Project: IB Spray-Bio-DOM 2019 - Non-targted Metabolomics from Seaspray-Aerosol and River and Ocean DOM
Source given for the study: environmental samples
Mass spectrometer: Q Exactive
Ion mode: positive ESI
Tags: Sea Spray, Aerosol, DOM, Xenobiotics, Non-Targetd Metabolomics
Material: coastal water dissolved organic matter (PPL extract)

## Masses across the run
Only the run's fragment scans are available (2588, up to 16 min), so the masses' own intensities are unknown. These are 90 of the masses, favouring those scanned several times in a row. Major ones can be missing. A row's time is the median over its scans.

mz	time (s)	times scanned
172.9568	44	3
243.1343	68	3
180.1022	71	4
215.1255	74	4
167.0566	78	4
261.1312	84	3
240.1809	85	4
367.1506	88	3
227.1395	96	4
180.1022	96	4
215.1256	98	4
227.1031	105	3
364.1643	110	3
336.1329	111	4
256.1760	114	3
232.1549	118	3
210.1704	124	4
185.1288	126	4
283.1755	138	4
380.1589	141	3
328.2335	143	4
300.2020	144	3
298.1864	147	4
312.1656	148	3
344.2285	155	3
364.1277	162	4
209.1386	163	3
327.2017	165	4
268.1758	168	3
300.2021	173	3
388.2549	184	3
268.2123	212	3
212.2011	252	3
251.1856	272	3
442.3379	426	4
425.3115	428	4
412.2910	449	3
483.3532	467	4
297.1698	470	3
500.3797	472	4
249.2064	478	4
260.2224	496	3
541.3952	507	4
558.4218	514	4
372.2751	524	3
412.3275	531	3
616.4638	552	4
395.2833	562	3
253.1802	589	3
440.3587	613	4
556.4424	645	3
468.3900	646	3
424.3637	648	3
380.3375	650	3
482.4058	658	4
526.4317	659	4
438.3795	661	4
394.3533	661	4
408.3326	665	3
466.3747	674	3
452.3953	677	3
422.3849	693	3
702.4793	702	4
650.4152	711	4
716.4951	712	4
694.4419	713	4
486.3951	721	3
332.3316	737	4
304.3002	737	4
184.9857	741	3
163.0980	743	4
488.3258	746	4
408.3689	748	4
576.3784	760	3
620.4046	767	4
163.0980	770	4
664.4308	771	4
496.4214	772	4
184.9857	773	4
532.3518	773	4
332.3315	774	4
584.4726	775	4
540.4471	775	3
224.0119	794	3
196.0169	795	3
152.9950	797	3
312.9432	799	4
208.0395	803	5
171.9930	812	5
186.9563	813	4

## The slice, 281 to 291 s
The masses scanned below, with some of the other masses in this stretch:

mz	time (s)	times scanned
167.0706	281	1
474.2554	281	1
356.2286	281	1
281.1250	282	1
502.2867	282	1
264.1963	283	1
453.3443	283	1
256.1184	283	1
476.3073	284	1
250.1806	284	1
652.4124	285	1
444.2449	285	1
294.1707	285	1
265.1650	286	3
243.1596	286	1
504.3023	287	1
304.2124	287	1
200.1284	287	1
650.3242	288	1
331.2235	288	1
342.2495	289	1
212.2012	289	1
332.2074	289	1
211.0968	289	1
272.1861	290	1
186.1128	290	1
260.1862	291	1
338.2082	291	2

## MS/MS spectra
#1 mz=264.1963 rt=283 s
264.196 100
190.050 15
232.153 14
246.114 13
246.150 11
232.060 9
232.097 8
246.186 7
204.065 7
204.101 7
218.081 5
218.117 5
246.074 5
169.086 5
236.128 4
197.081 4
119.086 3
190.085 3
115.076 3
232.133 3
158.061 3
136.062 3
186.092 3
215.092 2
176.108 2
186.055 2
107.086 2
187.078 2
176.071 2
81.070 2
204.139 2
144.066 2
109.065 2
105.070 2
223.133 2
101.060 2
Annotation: Composition C16H26NO2+; not identified further. This scan alone may not settle the call.

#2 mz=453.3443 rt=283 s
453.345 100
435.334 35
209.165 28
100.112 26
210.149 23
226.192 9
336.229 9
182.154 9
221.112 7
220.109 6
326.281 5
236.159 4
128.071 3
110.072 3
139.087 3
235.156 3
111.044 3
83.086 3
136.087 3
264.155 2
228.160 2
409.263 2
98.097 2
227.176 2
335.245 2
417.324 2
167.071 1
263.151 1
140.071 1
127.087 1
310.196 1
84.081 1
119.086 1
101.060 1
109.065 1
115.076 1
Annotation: Composition C24H45N4O4+; not identified further. (p = 1.00).
Peak formulas, by exact mass: 83.086 = C6H11+; 98.097 = C6H12N+; 100.112 = C6H14N+; 110.072 = C5H8N3+; 111.044 = C6H7O2+; 128.071 = C6H10NO2+; 136.087 = C7H10N3+; 139.087 = C7H11N2O+; 182.154 = C11H20NO+; 209.165 = C12H21N2O+; 210.149 = C12H20NO2+; 220.109 = C11H14N3O2+; 226.192 = C12H24N3O+; 227.176 = C12H23N2O2+; 228.160 = C12H22NO3+; 235.156 = C12H19N4O+; 326.281 = C18H36N3O2+; 335.245 = C18H31N4O2+; 336.229 = C18H30N3O3+; 417.324 = C24H41N4O2+; 435.334 = C24H43N4O3+; 453.345 = precursor

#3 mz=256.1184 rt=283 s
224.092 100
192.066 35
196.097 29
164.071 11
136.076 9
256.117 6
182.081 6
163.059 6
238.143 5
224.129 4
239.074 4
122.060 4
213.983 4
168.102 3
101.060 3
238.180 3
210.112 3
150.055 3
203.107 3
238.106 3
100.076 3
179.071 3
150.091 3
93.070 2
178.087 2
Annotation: Ion C12H18NO5+, likely [M+H]+ of C12H17NO5; structure open. (p = 0.92).
Peak formulas, by exact mass: 136.076 = C8H10NO+; 164.071 = C9H10NO2+; 182.081 = C9H12NO3+; 192.066 = C10H10NO3+; 196.097 = C10H14NO3+; 224.092 = C11H14NO4+; 256.117 = precursor
Ranked candidates for C12H17NO5 [M+H]+: COC(=O)CCC1(C)C=C(CC(=O)OC)NC1=O: 8%; COC(=O)C=C1CNC(=O)C1(C)CCC(=O)OC: 6%; COC(=O)CCC1C(=O)NC2(C)OC(=O)CC12C: 4%; something else: 82%

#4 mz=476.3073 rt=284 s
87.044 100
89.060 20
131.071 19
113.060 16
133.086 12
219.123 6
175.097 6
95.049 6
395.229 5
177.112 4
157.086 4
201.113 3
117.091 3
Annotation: Likely decaethylene glycol, OCCOCCOCCOCCOCCOCCOCCOCCOCCOCCO (C20H42O11, [M+NH4]+). (p = 0.73). Class: Organooxygen compounds.
Peak formulas, by exact mass: 87.044 = C4H7O2+; 89.060 = C4H9O2+; 95.049 = C6H7O+; 113.060 = C6H9O2+; 131.071 = C6H11O3+; 133.086 = C6H13O3+; 175.097 = C8H15O4+; 177.112 = C8H17O4+; 219.123 = C10H19O5+; 395.229 = C18H35O9+
Ranked candidates for C20H42O11 [M+NH4]+: decaethylene glycol, OCCOCCOCCOCCOCCOCCOCCOCCOCCOCCO: 73%; COC(COCCOCCOCCOCCOCCOCCOCCOCCO)OC: 3%; something else: 24%

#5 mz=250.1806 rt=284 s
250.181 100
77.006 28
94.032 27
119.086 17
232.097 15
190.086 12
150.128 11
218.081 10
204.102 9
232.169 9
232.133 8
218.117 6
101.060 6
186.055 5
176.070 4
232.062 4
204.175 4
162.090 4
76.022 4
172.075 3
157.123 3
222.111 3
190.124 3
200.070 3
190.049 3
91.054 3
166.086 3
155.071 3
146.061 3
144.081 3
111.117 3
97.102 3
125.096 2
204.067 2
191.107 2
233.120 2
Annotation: Ion C15H24NO2+, likely [M+H]+ of C15H23NO2; structure open.

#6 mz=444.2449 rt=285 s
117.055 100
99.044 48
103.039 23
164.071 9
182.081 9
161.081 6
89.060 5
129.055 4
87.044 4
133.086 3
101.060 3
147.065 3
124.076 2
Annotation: Ion C18H38NO11+, likely [M+NH4]+ of C18H34O11; structure open. (p = 0.97). Class: Carboxylic acids and derivatives.
Peak formulas, by exact mass: 87.044 = C4H7O2+; 89.060 = C4H9O2+; 99.044 = C5H7O2+; 103.039 = C4H7O3+; 117.055 = C5H9O3+; 129.055 = C6H9O3+; 161.081 = C7H13O4+; 164.071 = C9H10NO2+; 182.081 = C9H12NO3+
Ranked candidates for C18H34O11 [M+NH4]+: O=C(O)CCOCCOCCOCCOCCOCCOCCOCCC(=O)O: 48%; COC(=O)COCCOCCOCCOCCOCCOCCOCC(=O)OC: 10%; COC(=O)CCOCCOCCOCCOCCOCCOCCOCC(=O)O: 4%; something else: 38%

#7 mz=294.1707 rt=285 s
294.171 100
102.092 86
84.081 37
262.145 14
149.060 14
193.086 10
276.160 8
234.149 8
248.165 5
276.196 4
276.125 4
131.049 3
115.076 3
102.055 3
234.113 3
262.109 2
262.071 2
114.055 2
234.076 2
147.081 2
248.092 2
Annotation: Composition C16H24NO4+; not identified further. (p = 1.00).
Peak formulas, by exact mass: 84.081 = C5H10N+; 102.092 = C5H12NO+; 149.060 = C9H9O2+; 193.086 = C11H13O3+; 234.149 = C14H20NO2+; 248.165 = C15H22NO2+; 262.145 = C15H20NO3+; 276.160 = C16H22NO3+; 294.171 = precursor

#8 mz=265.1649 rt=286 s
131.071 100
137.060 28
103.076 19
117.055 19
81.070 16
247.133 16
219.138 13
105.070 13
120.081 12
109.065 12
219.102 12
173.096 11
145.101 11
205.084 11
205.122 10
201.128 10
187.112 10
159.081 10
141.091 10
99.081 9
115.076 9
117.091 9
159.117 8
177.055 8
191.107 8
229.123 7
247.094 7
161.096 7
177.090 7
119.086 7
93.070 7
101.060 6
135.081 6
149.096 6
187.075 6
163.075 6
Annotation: Tentative formulas, best first: C12H25O6+ 0.33. Low-mass fragments fit 131.071 C6H11O3+, 120.081 C8H10N+, 117.091 C6H13O2+, 117.055 C5H9O3+, 115.076 C6H11O2+, 103.076 C5H11O2+, 101.060 C5H9O2+, 99.081 C6H11O+.

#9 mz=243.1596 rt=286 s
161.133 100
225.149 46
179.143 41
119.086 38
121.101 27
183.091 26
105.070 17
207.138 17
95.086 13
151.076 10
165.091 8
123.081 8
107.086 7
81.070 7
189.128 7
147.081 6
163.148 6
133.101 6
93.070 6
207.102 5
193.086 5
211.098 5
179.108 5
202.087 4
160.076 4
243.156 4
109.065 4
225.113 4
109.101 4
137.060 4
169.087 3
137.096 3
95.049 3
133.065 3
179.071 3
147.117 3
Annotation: Ion C13H23O4+, likely [M+H]+ of C13H22O4; structure open. (p = 0.93).
Peak formulas, by exact mass: 81.070 = C6H9+; 93.070 = C7H9+; 95.086 = C7H11+; 105.070 = C8H9+; 107.086 = C8H11+; 119.086 = C9H11+; 121.101 = C9H13+; 123.081 = C8H11O+; 133.101 = C10H13+; 147.081 = C10H11O+; 161.133 = C12H17+; 163.148 = C12H19+; 165.091 = C10H13O2+; 179.143 = C12H19O+; 189.128 = C13H17O+; 207.138 = C13H19O2+; 225.149 = C13H21O3+

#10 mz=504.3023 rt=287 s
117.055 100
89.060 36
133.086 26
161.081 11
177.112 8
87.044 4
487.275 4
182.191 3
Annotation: Likely COC(=O)COCCOCCOCCOCCOCCOCCOCCOCCOCCO (C21H42O12, [M+NH4]+). (p = 0.79). Class: Carboxylic acids and derivatives.
Peak formulas, by exact mass: 87.044 = C4H7O2+; 89.060 = C4H9O2+; 117.055 = C5H9O3+; 133.086 = C6H13O3+; 161.081 = C7H13O4+; 177.112 = C8H17O4+
Ranked candidates for C21H42O12 [M+NH4]+: COC(=O)COCCOCCOCCOCCOCCOCCOCCOCCOCCO: 79%; something else: 21%

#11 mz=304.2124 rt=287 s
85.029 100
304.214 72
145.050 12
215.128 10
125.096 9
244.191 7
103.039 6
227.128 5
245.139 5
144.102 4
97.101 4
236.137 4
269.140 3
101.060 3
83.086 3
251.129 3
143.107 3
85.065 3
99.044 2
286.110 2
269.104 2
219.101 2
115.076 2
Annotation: Level 3: CAR 8:0;O | C15H29NO5 | [M+H]+.
Peak formulas, by exact mass: 85.029 = C4H5O2+; 97.101 = C7H13+; 103.039 = C4H7O3+; 125.096 = C8H13O+; 144.102 = C7H14NO2+; 145.050 = C6H9O4+; 215.128 = C11H19O4+; 227.128 = C12H19O4+; 244.191 = C13H26NO3+; 245.139 = C12H21O5+; 304.214 = precursor

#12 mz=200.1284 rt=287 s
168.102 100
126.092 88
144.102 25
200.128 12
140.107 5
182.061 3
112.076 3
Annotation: Ion C10H18NO3+, likely [M+H]+ of C10H17NO3; structure open. (p = 0.81).
Peak formulas, by exact mass: 126.092 = C7H12NO+; 140.107 = C8H14NO+; 144.102 = C7H14NO2+; 168.102 = C9H14NO2+; 200.128 = precursor

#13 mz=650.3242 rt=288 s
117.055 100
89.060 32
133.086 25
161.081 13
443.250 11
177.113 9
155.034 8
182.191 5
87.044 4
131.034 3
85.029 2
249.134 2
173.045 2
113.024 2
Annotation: Ion C26H52NO17+, likely [M+NH4]+ of C26H48O17; structure open. (p = 0.86). Class: Organooxygen compounds.
Peak formulas, by exact mass: 89.060 = C4H9O2+; 117.055 = C5H9O3+; 133.086 = C6H13O3+; 155.034 = C7H7O4+; 161.081 = C7H13O4+; 177.113 = C8H17O4+; 182.191 = C12H24N+; 443.250 = C19H39O11+

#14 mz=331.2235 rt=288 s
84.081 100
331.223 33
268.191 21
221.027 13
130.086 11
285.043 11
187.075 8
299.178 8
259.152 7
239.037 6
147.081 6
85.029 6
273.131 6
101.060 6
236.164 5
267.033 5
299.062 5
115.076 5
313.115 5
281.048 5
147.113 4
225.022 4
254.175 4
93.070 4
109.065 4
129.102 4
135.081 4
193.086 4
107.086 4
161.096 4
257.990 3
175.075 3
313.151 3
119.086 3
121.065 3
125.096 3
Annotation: Tentative composition C16H31N2O5+. (p = 0.68).
Peak formulas, by exact mass: 84.081 = C5H10N+; 85.029 = C4H5O2+; 93.070 = C7H9+; 101.060 = C5H9O2+; 109.065 = C7H9O+; 115.076 = C6H11O2+; 129.102 = C6H13N2O+; 130.086 = C6H12NO2+; 147.081 = C10H11O+; 147.113 = C6H15N2O2+; 236.164 = C14H22NO2+; 254.175 = C14H24NO3+; 268.191 = C15H26NO3+; 331.223 = precursor
Ranked candidates for C16H30N2O5 [M+H]+: NCCCCC(NC(=O)CCCCCCCCC(=O)O)C(=O)O (in silico): 15%; something else: 85%

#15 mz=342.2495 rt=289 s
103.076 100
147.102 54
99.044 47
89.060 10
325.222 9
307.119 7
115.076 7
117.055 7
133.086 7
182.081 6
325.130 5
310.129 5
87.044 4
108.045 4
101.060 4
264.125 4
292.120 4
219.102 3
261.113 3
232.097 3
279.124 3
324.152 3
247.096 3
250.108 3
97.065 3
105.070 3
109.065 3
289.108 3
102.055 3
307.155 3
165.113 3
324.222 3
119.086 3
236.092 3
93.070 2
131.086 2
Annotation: Ion C15H36NO7+, likely [M+NH4]+ of C15H32O7; structure open. (p = 0.98). Class: Organooxygen compounds.
Peak formulas, by exact mass: 87.044 = C4H7O2+; 89.060 = C4H9O2+; 99.044 = C5H7O2+; 103.076 = C5H11O2+; 115.076 = C6H11O2+; 117.055 = C5H9O3+; 133.086 = C6H13O3+; 147.102 = C7H15O3+; 325.222 = C15H33O7+
Ranked candidates for C15H32O7 [M+NH4]+: CCOCCOCCOCCOCCOCCOCCOC: 29%; something else: 71%

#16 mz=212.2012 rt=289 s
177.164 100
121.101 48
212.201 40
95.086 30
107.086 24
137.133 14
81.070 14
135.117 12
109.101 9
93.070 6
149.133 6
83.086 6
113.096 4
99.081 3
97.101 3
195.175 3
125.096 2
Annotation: Composition C13H26NO+; not identified further. (p = 1.00).
Peak formulas, by exact mass: 81.070 = C6H9+; 83.086 = C6H11+; 93.070 = C7H9+; 95.086 = C7H11+; 107.086 = C8H11+; 109.101 = C8H13+; 135.117 = C10H15+; 137.133 = C10H17+; 149.133 = C11H17+; 177.164 = C13H21+; 212.201 = precursor

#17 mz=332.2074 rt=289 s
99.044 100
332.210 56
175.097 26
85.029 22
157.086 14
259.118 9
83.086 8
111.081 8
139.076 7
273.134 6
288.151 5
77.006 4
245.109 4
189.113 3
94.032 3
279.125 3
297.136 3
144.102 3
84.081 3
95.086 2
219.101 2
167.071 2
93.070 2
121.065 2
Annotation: Tentative formulas, best first: C16H30NO6+ 0.73. Assuming C16H30NO6+: fragments: 273.134 C13H21O6+, 259.118 C12H19O6+, 175.097 C8H15O4+, 157.086 C8H13O3+, 139.076 C8H11O2+, 111.081 C7H11O+, 99.044 C5H7O2+, 85.029 C4H5O2+, 83.086 C6H11+.

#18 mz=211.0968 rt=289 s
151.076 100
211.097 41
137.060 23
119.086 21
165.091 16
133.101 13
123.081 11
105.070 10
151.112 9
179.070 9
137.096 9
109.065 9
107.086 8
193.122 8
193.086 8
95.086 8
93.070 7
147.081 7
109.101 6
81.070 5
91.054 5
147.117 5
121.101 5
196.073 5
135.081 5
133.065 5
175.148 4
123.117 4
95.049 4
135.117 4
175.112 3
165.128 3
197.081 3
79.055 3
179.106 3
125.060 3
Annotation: Composition C11H15O4+; not identified further. (p = 1.00).
Peak formulas, by exact mass: 81.070 = C6H9+; 91.054 = C7H7+; 93.070 = C7H9+; 95.086 = C7H11+; 105.070 = C8H9+; 107.086 = C8H11+; 109.065 = C7H9O+; 109.101 = C8H13+; 119.086 = C9H11+; 121.101 = C9H13+; 123.081 = C8H11O+; 133.065 = C9H9O+; 133.101 = C10H13+; 135.081 = C9H11O+; 137.060 = C8H9O2+; 137.096 = C9H13O+; 147.081 = C10H11O+; 151.076 = C9H11O2+; 165.091 = C10H13O2+; 179.070 = C10H11O3+; 193.086 = C11H13O3+; 211.097 = precursor

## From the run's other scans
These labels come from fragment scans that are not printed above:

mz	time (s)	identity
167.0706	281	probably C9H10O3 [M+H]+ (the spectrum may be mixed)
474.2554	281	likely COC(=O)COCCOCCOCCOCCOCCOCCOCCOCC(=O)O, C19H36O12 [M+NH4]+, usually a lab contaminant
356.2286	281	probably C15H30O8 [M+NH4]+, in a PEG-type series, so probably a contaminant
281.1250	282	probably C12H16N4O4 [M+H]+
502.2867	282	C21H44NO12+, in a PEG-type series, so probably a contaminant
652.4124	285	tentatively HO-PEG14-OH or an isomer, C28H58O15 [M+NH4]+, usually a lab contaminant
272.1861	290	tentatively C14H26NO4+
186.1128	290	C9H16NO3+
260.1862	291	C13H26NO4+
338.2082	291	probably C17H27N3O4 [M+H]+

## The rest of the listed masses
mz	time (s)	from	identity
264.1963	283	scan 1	probably C16H26NO2+
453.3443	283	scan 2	C24H45N4O4+
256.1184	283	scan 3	probably C12H17NO5 [M+H]+
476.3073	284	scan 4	likely decaethylene glycol, C20H42O11 [M+NH4]+, usually a lab contaminant
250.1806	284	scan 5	probably C15H23NO2 [M+H]+
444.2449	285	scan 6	probably C18H34O11 [M+NH4]+
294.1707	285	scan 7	C16H24NO4+
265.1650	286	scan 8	not assigned
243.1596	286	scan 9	probably C13H22O4 [M+H]+
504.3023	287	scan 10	likely COC(=O)COCCOCCOCCOCCOCCOCCOCCOCCOCCO, C21H42O12 [M+NH4]+, usually a lab contaminant
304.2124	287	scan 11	CAR 8:0;O, C15H29NO5 [M+H]+
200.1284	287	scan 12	probably C10H17NO3 [M+H]+
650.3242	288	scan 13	probably C26H48O17 [M+NH4]+
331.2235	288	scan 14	tentatively C16H31N2O5+
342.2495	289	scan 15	probably C15H32O7 [M+NH4]+
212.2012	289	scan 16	C13H26NO+
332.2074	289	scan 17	not assigned
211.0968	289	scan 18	C11H15O4+